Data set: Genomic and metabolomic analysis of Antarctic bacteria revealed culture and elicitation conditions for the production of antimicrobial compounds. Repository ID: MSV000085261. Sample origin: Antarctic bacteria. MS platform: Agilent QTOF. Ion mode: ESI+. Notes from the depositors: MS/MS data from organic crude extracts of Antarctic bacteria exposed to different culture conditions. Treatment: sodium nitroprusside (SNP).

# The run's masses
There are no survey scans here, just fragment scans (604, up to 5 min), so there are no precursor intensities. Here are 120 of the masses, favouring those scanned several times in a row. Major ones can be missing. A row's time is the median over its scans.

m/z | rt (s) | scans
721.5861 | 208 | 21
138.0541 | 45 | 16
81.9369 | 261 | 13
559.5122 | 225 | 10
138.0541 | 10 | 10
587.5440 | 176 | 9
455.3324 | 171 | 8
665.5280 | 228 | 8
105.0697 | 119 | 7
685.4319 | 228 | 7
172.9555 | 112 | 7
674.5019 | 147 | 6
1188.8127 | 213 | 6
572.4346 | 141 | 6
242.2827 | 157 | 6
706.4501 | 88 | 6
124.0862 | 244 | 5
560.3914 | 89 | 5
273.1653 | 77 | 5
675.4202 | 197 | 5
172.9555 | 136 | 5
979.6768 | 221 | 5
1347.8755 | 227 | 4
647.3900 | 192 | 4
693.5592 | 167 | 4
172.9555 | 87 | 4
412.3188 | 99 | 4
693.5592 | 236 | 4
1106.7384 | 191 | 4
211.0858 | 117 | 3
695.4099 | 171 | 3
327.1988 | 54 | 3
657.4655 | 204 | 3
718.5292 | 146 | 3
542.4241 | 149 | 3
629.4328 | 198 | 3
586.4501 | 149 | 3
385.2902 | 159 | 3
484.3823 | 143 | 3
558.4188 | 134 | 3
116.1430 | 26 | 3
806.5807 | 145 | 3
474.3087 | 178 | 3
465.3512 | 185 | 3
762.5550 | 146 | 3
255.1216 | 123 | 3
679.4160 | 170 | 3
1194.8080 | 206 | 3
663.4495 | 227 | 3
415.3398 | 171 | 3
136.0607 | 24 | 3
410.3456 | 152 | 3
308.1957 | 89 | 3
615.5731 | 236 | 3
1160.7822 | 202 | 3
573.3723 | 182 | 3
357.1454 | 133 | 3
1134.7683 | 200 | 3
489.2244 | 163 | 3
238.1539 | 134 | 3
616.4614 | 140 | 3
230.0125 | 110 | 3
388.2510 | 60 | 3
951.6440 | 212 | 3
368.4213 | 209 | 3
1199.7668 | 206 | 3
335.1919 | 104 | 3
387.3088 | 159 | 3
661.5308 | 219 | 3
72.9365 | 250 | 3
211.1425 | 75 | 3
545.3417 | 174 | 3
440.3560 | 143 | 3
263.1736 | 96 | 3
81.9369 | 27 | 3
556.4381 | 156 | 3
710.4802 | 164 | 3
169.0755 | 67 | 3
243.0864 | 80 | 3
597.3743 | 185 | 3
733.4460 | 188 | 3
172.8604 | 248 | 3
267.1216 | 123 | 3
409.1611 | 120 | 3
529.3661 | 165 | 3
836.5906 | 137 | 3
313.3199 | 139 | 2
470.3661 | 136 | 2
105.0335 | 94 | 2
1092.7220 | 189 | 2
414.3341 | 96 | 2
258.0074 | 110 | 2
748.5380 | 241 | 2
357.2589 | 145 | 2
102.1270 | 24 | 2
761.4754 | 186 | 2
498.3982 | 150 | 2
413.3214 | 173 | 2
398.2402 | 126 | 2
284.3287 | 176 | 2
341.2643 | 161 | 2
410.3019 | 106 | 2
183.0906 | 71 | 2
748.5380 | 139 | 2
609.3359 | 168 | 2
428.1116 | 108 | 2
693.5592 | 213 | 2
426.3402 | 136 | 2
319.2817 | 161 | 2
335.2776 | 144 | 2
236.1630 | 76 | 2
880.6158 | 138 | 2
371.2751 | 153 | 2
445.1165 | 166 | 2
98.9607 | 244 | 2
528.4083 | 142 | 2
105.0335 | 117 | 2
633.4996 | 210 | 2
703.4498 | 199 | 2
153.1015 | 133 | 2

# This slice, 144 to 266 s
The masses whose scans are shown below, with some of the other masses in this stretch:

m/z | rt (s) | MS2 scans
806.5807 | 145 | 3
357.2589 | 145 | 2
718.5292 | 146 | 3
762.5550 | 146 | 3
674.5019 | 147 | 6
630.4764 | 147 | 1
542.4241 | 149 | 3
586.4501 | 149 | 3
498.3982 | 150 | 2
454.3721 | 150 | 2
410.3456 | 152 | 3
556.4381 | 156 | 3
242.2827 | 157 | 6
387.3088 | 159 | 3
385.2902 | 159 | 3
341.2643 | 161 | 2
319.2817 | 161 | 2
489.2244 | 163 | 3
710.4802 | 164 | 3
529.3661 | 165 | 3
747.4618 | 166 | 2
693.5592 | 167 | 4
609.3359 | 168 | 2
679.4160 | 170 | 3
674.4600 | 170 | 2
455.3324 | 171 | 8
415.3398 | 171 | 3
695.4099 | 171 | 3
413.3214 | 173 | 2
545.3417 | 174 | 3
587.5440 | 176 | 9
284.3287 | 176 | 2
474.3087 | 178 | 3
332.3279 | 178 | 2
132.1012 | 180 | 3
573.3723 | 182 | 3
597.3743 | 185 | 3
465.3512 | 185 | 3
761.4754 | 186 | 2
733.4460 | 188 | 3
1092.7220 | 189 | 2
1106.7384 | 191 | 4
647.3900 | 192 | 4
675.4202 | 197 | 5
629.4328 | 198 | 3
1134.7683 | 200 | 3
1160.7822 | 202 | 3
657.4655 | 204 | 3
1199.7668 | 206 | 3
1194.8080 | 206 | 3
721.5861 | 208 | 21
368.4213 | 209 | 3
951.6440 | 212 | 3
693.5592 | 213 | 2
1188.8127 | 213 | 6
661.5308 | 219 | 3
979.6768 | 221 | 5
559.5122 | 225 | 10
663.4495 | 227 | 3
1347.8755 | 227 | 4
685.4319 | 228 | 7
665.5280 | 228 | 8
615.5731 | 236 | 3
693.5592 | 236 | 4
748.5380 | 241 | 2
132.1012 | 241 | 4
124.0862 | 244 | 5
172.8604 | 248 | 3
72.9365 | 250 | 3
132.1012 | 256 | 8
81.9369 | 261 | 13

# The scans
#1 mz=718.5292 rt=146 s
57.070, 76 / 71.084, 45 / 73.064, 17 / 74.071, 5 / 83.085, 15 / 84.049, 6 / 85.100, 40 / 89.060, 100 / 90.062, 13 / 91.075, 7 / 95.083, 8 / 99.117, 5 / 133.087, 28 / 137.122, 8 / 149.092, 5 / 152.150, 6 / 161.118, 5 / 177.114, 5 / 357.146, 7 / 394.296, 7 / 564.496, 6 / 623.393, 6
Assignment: Ion C35H76NO13+, likely [M+NH4]+ of C35H72O13; structure open. Class: Organooxygen compounds.
Possible structures for C35H72O13 [M+NH4]+ (probability):
- CCCCCCCCCCCOCCOCCOCCOCCOCCOCCOCCOCCOCCOCCOCCOCCO 48%
- not listed 52%
Assigned peaks:
- 394.296: C23H40NO4+
- 161.118: C8H17O3+
- 133.087: C6H13O3+
- 99.117: C7H15+
- 91.075: C4H11O2+
- 89.060: C4H9O2+
- 85.100: C6H13+
- 83.085: C6H11+
- 73.064: C4H9O+
- 71.084: C5H11+
- 57.070: C4H9+

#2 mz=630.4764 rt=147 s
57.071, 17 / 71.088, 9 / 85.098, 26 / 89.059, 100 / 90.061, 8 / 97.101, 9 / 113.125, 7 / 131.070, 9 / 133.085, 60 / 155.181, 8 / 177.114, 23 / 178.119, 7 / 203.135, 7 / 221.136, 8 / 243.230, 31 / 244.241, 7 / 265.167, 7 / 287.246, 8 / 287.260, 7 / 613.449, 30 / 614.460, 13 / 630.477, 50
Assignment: Composition C31H68NO11+; not identified further.
Assigned peaks:
- 630.477: C31H68NO11+ (precursor)
- 613.449: C31H65O11+ (NH3 lost)
- 243.230: C15H31O2+
- 221.136: C10H21O5+
- 133.085: C6H13O3+
- 131.070: C6H11O3+
- 97.101: C7H13+
- 89.059: C4H9O2+
- 57.071: C4H9+

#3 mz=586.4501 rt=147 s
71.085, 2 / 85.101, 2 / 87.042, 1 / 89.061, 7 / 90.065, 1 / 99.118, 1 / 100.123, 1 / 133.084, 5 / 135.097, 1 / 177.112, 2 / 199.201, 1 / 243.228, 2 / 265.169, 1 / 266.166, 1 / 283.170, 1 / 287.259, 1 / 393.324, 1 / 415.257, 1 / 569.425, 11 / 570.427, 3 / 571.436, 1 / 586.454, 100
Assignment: Ion C29H64NO10+, likely [M+NH4]+ of C29H60O10; structure open. Class: Organooxygen compounds.
Possible structures for C29H60O10 [M+NH4]+ (probability):
- CCCCCCCCCCCOCCOCCOCCOCCOCCOCCOCCOCCOCCO 49%
- not listed 51%
Assigned peaks:
- 586.454: C29H64NO10+ (precursor)
- 569.425: C29H61O10+ (NH3 lost)
- 283.170: C19H23O2+
- 177.112: C8H17O4+
- 133.084: C6H13O3+
- 99.118: C7H15+
- 89.061: C4H9O2+
- 85.101: C6H13+
- 71.085: C5H11+

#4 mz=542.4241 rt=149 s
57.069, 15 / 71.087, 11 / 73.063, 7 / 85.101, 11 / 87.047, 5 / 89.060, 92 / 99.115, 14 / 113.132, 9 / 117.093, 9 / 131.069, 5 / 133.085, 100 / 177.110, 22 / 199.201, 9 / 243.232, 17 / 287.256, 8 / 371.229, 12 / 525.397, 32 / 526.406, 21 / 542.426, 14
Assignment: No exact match. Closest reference: Polidocanol, CCCCCCCCCCCCOCCOCCOCCOCCOCCOCCOCCOCCOCCO ([M+NH4]+ 600.4681), shifted by -58.0419 (-C3H6O). That gives C27H56O9 ([M+NH4]+). The formula is firmer than the structure.
Assigned peaks:
- 542.426: C27H60NO9+ (precursor)
- 525.397: C27H57O9+ (NH3 lost)
- 371.229: C16H35O9+
- 243.232: C15H31O2+
- 177.110: C8H17O4+
- 133.085: C6H13O3+
- 131.069: C6H11O3+
- 113.132: C8H17+
- 99.115: C7H15+
- 89.060: C4H9O2+
- 85.101: C6H13+
- 71.087: C5H11+
- 57.069: C4H9+

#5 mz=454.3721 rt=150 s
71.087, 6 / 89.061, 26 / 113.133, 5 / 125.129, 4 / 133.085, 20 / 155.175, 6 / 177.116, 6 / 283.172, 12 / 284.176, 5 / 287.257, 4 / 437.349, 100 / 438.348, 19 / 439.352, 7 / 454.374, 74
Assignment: Ion C23H52NO7+, likely [M+NH4]+ of C23H48O7; structure open. Class: Organooxygen compounds.
Possible structures for C23H48O7 [M+NH4]+ (probability):
- CCCCCCCCCCCOCCOCCOCCOCCOCCOCCO 50%
- not listed 50%
Assigned peaks:
- 454.374: C23H52NO7+ (precursor)
- 437.349: C23H49O7+ (NH3 lost)
- 283.172: C12H27O7+
- 133.085: C6H13O3+
- 113.133: C8H17+
- 89.061: C4H9O2+
- 71.087: C5H11+

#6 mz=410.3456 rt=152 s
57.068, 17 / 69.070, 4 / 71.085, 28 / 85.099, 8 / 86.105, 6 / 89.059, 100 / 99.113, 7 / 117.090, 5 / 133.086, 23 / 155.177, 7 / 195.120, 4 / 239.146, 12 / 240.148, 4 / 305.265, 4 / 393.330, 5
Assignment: Composition C21H48NO6+; not identified further. This ion alone may not settle the call.
Assigned peaks:
- 305.265: C17H37O4+
- 239.146: C10H23O6+
- 155.177: C11H23+
- 117.090: C6H13O2+
- 71.085: C5H11+
- 69.070: C5H9+
- 57.068: C4H9+

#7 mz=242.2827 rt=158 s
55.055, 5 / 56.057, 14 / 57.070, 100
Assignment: Composition C16H36N+; not identified further.
Assigned peaks:
- 57.070: C4H9+
- 55.055: C4H7+

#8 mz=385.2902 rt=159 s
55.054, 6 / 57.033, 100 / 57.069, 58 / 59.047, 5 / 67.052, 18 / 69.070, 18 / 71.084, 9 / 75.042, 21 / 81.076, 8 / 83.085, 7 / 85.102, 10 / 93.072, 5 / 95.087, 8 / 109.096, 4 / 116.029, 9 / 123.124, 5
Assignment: Tentatively 3,6,9,12-Tetraoxatetracosan-1-ol, CCCCCCCCCCCCOCCOCCOCCOCCO or a related isomer (C20H42O5, [M+Na]+). Class: Organooxygen compounds. This ion alone may not settle the call.
Assigned peaks:
- 85.102: C6H13+
- 83.085: C6H11+
- 71.084: C5H11+
- 69.070: C5H9+
- 57.069: C4H9+
- 57.033: C3H5O+
- 55.054: C4H7+

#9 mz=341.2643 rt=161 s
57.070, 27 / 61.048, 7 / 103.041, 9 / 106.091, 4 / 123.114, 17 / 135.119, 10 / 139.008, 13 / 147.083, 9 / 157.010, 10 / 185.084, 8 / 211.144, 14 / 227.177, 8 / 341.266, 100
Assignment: Composition C18H38NaO4+; not identified further. This ion alone may not settle the call.

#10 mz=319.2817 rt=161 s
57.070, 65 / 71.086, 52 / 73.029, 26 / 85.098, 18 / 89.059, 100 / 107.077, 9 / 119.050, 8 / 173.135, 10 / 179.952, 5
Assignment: Ion C18H39O4+, likely [M+H]+ of C18H38O4; structure open. This scan alone may not settle the call.
Possible structures for C18H38O4 [M+H]+ (probability):
- Triethylene Glycol Monododecyl Ether, CCCCCCCCCCCCOCCOCCOCCO 20%
- 2-[2-[2-(4-methylundecoxy)ethoxy]ethoxy]ethanol, CCCCCCCC(C)CCCOCCOCCOCCO 3%
- not listed 77%
Assigned peaks:
- 73.029: C3H5O2+
- 71.086: C5H11+
- 57.070: C4H9+

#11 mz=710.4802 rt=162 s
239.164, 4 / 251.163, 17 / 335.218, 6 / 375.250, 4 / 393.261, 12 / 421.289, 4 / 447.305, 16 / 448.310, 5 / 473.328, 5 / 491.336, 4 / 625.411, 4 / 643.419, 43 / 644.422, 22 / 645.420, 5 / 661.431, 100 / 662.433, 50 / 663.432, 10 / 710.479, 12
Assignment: Tentative formulas, best first: C39H68NO10+ 0.18. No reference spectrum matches.

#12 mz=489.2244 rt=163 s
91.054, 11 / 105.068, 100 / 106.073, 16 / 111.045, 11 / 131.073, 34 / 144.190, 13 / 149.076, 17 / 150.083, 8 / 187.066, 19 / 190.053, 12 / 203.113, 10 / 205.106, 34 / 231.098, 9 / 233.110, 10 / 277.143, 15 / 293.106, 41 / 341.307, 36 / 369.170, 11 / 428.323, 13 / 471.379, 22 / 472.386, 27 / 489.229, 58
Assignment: Fragments with one fitting formula: 91.054 C7H7+. No confident formula. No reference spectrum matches.

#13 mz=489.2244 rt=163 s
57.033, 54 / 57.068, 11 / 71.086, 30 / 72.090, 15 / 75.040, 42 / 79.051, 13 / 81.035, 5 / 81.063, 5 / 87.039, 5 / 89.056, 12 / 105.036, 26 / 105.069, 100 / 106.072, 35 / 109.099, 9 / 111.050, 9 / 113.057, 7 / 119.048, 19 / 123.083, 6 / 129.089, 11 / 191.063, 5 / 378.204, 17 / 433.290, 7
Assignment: Fragments with one fitting formula: 71.086 C5H11+, 57.068 C4H9+, 57.033 C3H5O+. No confident formula. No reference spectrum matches.

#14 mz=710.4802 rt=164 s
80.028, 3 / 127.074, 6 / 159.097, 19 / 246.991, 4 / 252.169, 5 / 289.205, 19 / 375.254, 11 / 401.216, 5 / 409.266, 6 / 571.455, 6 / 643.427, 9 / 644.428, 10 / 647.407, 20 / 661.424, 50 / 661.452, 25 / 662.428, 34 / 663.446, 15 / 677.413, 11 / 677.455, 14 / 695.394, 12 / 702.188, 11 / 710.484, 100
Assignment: Tentative formulas, best first: C39H68NO10+ 0.21. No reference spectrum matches.

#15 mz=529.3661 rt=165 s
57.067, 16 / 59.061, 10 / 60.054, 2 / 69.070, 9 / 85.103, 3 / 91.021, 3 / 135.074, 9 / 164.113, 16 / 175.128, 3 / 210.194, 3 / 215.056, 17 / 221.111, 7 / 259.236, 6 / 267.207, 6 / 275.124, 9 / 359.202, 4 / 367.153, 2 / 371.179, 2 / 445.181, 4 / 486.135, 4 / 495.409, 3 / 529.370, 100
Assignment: Fragments with one fitting formula: 69.070 C5H9+, 59.061 C2H7N2+. No confident formula. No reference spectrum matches.

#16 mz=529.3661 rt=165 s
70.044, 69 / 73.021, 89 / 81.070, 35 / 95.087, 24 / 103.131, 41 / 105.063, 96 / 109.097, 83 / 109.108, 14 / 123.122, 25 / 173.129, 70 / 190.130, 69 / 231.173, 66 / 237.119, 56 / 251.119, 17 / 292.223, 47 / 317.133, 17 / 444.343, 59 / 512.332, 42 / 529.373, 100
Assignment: Fragments with one fitting formula: 95.087 C7H11+, 81.070 C6H9+. No confident formula. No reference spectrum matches.

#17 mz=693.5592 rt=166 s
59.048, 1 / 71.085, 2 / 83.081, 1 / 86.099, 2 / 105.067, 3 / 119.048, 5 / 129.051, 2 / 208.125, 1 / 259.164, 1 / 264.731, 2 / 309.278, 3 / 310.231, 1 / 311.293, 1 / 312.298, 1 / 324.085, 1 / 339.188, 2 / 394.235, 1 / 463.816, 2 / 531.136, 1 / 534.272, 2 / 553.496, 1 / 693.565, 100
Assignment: Fragments with one fitting formula: 71.085 C5H11+, 59.048 C3H7O+. No confident formula. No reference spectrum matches.

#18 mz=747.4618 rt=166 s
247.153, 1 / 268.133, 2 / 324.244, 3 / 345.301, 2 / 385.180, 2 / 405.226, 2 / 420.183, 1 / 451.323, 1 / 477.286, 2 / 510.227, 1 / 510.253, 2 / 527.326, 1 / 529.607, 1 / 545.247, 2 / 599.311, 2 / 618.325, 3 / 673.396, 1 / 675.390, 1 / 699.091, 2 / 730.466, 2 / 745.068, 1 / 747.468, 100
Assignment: Composition C40H68NaO11+; not identified further. This scan alone may not settle the call.

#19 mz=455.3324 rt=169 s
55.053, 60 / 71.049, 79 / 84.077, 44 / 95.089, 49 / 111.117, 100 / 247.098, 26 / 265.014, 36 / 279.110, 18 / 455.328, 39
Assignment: Tentative composition C24H48NaO6+. This scan alone may not settle the call.
Assigned peaks:
- 455.328: C24H48NaO6+ (precursor)
- 111.117: C8H15+
- 71.049: C4H7O+
- 55.053: C4H7+

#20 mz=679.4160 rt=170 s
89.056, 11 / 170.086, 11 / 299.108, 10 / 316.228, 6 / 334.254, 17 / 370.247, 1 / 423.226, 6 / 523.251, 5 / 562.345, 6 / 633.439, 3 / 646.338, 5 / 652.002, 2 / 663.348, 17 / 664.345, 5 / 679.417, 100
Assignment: Composition C39H60NaO8+; not identified further. This ion alone may not settle the call.

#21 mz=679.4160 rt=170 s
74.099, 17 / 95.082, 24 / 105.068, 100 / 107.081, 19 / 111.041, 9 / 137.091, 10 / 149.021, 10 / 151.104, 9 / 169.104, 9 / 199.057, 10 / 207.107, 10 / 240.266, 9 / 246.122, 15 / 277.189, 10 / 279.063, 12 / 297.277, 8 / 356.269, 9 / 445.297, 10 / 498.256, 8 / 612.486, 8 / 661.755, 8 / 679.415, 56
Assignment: [M+Na]+ of C39H60O8; best candidate, uncertain: CC(C)(C)c1cc(CCC(=O)OCC(CO)(CO)COC(=O)CCc2cc(C(C)(C)C)c(O)c(C(C)(C)C)c2)cc(C(C)(C)C)c1O. This ion alone may not settle the call.
Assigned peaks:
- 679.415: C39H60NaO8+ (precursor)
- 445.297: C27H41O5+
- 297.277: C19H37O2+
- 199.057: C7H12NaO5+
- 149.021: C6H6NaO3+
- 111.041: C4H8NaO2+

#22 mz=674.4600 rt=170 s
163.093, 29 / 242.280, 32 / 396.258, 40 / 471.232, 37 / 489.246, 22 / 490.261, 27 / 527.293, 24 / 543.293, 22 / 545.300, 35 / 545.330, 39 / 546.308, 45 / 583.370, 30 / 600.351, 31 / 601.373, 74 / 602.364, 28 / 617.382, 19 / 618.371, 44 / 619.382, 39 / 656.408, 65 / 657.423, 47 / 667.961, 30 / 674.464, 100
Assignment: Comes out with scan 21, and together they fit one molecule, C39H60O8, as [M+Na]+ there and [M+NH4]+ here. That would make the ion C39H64NO8+.

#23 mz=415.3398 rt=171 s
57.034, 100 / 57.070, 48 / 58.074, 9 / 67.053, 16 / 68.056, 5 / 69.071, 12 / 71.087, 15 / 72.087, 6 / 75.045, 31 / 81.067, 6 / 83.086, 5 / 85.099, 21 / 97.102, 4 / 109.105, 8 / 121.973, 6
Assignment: Ion C24H47O5+, likely [M+H]+ of C24H46O5; structure open. Class: Glycerolipids.
Possible structures for C24H48O6 [M+H-H2O]+ (probability):
- 3-(2,3-Dihydroxypropoxy)-2-hydroxypropyl stearate, CCCCCCCCCCCCCCCCCC(=O)OCC(O)COCC(O)CO 11%
- [2-(2,3-dihydroxypropoxy)-3-hydroxypropyl] octadecanoate, CCCCCCCCCCCCCCCCCC(=O)OCC(CO)OCC(O)CO 3%
- not listed 86%
Assigned peaks:
- 97.102: C7H13+
- 83.086: C6H11+
- 75.045: C3H7O2+
- 71.087: C5H11+
- 69.071: C5H9+
- 67.053: C5H7+
- 57.070: C4H9+
- 57.034: C3H5O+

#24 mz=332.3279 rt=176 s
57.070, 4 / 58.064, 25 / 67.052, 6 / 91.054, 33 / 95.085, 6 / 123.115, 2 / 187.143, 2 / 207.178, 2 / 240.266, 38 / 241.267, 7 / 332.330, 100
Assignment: [M]+ of C23H42N: Benzyl-dimethyl-tetradecylammonium, CCCCCCCCCCCCCC[N+](C)(C)Cc1ccccc1, or an isomer much like it. Class: Benzene and substituted derivatives.
Assigned peaks:
- 332.330: C23H42N+ (precursor)
- 240.266: C16H34N+ (C7H8 lost)
- 123.115: C9H15+
- 95.085: C7H11+
- 91.054: C7H7+
- 58.064: C3H8N+
- 57.070: C4H9+

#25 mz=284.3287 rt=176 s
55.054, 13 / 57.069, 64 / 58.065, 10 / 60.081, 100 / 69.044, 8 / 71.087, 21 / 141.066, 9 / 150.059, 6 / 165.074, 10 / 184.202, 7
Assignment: Ion C19H42N+, likely [M]+ of C19H42N; structure open. Class: Organonitrogen compounds.
Possible structures for C19H42N [M]+ (probability):
- cetrimonium, CCCCCCCCCCCCCCCC[N+](C)(C)C 17%
- not listed 83%
Assigned peaks:
- 60.081: C3H10N+
- 58.065: C3H8N+
- 57.069: C4H9+
- 55.054: C4H7+

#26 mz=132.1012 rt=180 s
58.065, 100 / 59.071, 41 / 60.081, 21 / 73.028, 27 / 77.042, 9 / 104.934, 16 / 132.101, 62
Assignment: Composition C6H14NO2+; not identified further.
Possible structures for C6H13NO2 [M+H]+ (probability):
- Beta-alanine betaine, C[N+](C)(C)CCC(=O)[O-] 45%
- not listed 55%
Assigned peaks:
- 132.101: C6H14NO2+ (precursor)
- 73.028: C3H5O2+ (C3H9N lost)
- 60.081: C3H10N+ (C3H4O2 lost)
- 58.065: C3H8N+ (C3H6O2 lost)

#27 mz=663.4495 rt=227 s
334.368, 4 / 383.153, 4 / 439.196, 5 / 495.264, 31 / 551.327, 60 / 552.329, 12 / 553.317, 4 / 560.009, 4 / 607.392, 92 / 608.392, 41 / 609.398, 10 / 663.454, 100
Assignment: C42H63O4P, [M+H]+: Tris(2,4-di-tert-butylphenyl)phosphate or an isomer (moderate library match). CC(C)(C)c1ccc(OP(=O)(Oc2ccc(C(C)(C)C)cc2C(C)(C)C)Oc2ccc(C(C)(C)C)cc2C(C)(C)C)c(C(C)(C)C)c1.
Assigned peaks:
- 663.454: C42H64O4P+ (precursor)
- 607.392: C38H56O4P+ (C4H8 lost)
- 551.327: C34H48O4P+
- 495.264: C30H40O4P+

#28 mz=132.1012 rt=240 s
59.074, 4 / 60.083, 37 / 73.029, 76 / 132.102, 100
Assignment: Composition C6H14NO2+; not identified further.
Assigned peaks:
- 132.102: C6H14NO2+ (precursor)
- 73.029: C3H5O2+ (C3H9N lost)

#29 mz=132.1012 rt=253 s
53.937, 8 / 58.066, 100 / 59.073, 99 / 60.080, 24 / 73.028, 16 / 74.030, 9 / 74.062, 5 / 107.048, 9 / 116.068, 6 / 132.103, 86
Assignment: Composition C6H14NO2+; not identified further. Class: Organonitrogen compounds.
Possible structures for C6H13NO2 [M+H]+ (probability):
- Beta-alanine betaine, C[N+](C)(C)CCC(=O)[O-] 52%
- not listed 48%
Assigned peaks:
- 132.103: C6H14NO2+ (precursor)
- 73.028: C3H5O2+ (C3H9N lost)
- 60.080: C3H10N+ (C3H4O2 lost)
- 58.066: C3H8N+ (C3H6O2 lost)

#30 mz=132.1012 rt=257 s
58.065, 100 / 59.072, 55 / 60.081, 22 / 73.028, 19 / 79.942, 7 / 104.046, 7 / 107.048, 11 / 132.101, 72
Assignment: Composition C6H14NO2+; not identified further.
Possible structures for C6H13NO2 [M+H]+ (probability):
- Beta-alanine betaine, C[N+](C)(C)CCC(=O)[O-] 52%
- not listed 48%
Assigned peaks:
- 132.101: C6H14NO2+ (precursor)
- 73.028: C3H5O2+ (C3H9N lost)
- 60.081: C3H10N+ (C3H4O2 lost)
- 58.065: C3H8N+ (C3H6O2 lost)

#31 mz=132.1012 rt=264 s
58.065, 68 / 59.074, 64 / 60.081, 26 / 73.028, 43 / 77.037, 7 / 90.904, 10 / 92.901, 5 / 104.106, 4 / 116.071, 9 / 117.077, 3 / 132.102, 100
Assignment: Composition C6H14NO2+; not identified further. Class: Organonitrogen compounds.
Possible structures for C6H13NO2 [M+H]+ (probability):
- Beta-alanine betaine, C[N+](C)(C)CCC(=O)[O-] 52%
- not listed 48%
Assigned peaks:
- 132.102: C6H14NO2+ (precursor)
- 116.071: C5H10NO2+ (CH4 lost)
- 104.106: C5H14NO+ (CO lost)
- 73.028: C3H5O2+ (C3H9N lost)
- 60.081: C3H10N+ (C3H4O2 lost)
- 58.065: C3H8N+ (C3H6O2 lost)

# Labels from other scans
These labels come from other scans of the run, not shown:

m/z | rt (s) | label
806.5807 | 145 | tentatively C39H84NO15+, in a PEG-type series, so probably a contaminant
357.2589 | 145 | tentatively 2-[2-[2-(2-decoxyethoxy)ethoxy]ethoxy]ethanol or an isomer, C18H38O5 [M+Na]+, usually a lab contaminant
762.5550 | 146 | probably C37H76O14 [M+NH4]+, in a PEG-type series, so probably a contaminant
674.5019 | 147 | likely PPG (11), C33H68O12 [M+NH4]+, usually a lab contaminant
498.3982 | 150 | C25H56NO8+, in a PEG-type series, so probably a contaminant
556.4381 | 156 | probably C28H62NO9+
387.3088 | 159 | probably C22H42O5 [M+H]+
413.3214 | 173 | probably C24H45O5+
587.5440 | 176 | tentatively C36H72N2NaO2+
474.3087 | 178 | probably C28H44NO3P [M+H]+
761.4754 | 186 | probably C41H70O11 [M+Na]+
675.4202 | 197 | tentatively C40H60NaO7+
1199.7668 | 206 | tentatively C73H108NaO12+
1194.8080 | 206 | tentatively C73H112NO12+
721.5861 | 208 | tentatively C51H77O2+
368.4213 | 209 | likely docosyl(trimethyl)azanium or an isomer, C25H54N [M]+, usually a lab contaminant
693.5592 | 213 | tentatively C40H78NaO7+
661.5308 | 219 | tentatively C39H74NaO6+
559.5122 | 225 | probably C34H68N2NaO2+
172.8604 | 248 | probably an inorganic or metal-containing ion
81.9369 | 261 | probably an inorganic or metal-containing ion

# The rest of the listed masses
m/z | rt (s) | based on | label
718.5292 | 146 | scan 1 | probably C35H72O13 [M+NH4]+, in a PEG-type series, so probably a contaminant
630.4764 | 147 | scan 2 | C31H68NO11+, in a PEG-type series, so probably a contaminant
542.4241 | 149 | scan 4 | probably C27H56O9 [M+NH4]+, in a PEG-type series, so probably a contaminant
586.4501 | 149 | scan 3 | probably C29H60O10 [M+NH4]+, in a PEG-type series, so probably a contaminant
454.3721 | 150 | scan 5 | probably C23H48O7 [M+NH4]+, in a PEG-type series, so probably a contaminant
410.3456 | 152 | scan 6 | probably C21H48NO6+, in a PEG-type series, so probably a contaminant
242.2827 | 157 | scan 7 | C16H36N+
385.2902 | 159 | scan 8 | tentatively 3,6,9,12-Tetraoxatetracosan-1-ol or an isomer, C20H42O5 [M+Na]+, usually a lab contaminant
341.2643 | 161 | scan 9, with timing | probably [M+Na]+ of the molecule that gives 319.2817 (C18H38O4)
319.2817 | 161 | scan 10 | probably C18H38O4 [M+H]+
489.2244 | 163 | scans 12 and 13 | unknown
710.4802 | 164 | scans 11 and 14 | unknown
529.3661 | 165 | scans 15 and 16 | unknown
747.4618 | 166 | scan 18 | probably C40H68NaO11+
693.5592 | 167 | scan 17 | unknown
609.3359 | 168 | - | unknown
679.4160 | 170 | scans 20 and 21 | tentatively CC(C)(C)c1cc(CCC(=O)OCC(CO)(CO)COC(=O)CCc2cc(C(C)(C)C)c(O)c(C(C)(C)C)c2)cc(C(C)(C)C)c1O, C39H60O8 [M+Na]+, usually a lab contaminant
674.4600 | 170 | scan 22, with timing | probably [M+NH4]+ of the molecule that gives 679.4160 (C39H60O8), usually a lab contaminant
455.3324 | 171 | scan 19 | tentatively C24H48NaO6+
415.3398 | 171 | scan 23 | probably C24H46O5 [M+H]+
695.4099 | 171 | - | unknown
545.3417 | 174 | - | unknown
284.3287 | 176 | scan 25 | probably C19H42N [M]+
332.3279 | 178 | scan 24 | Benzyl-dimethyl-tetradecylammonium or an isomer, C23H42N [M]+, usually a lab contaminant
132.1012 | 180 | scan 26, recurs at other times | C6H14NO2+ (perhaps background, or a peak's tail)
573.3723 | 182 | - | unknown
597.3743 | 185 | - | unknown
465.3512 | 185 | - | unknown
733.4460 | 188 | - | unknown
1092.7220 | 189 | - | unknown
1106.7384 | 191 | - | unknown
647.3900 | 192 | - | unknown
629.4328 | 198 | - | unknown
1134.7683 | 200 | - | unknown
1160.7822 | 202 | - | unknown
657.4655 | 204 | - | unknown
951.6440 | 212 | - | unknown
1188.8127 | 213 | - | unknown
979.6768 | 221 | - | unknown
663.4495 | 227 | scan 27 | tentatively Tris(2,4-di-tert-butylphenyl)phosphate or an isomer, C42H63O4P [M+H]+, usually a lab contaminant
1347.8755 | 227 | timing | probably [2M+Na]+ of the molecule that gives 663.4495 (tentatively Tris(2,4-di-tert-butylphenyl)phosphate or an isomer), usually a lab contaminant
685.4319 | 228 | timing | probably [M+Na]+ of the molecule that gives 663.4495 (tentatively Tris(2,4-di-tert-butylphenyl)phosphate or an isomer), usually a lab contaminant
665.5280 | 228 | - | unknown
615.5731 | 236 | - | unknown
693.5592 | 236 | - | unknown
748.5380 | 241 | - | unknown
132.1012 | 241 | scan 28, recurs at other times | C6H14NO2+ (perhaps background, or a peak's tail)
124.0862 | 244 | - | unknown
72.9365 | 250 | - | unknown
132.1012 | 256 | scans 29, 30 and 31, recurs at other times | C6H14NO2+ (perhaps background, or a peak's tail)

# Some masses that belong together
- At 161 s, 2 masses probably come from one molecule, C18H38O4: 319.2817 [M+H]+ and 341.2643 [M+Na]+.
- At 170 s, 2 masses probably come from one molecule, tentatively CC(C)(C)c1cc(CCC(=O)OCC(CO)(CO)COC(=O)CCc2cc(C(C)(C)C)c(O)c(C(C)(C)C)c2)cc(C(C)(C)C)c1O (C39H60O8), usually a lab contaminant: 679.4160 [M+Na]+ and 674.4600 [M+NH4]+.
- At 227 s, 3 masses probably come from one molecule, tentatively Tris(2,4-di-tert-butylphenyl)phosphate or an isomer (C42H63O4P), usually a lab contaminant: 663.4495 [M+H]+, 685.4319 [M+Na]+ and 1347.8755 [2M+Na]+.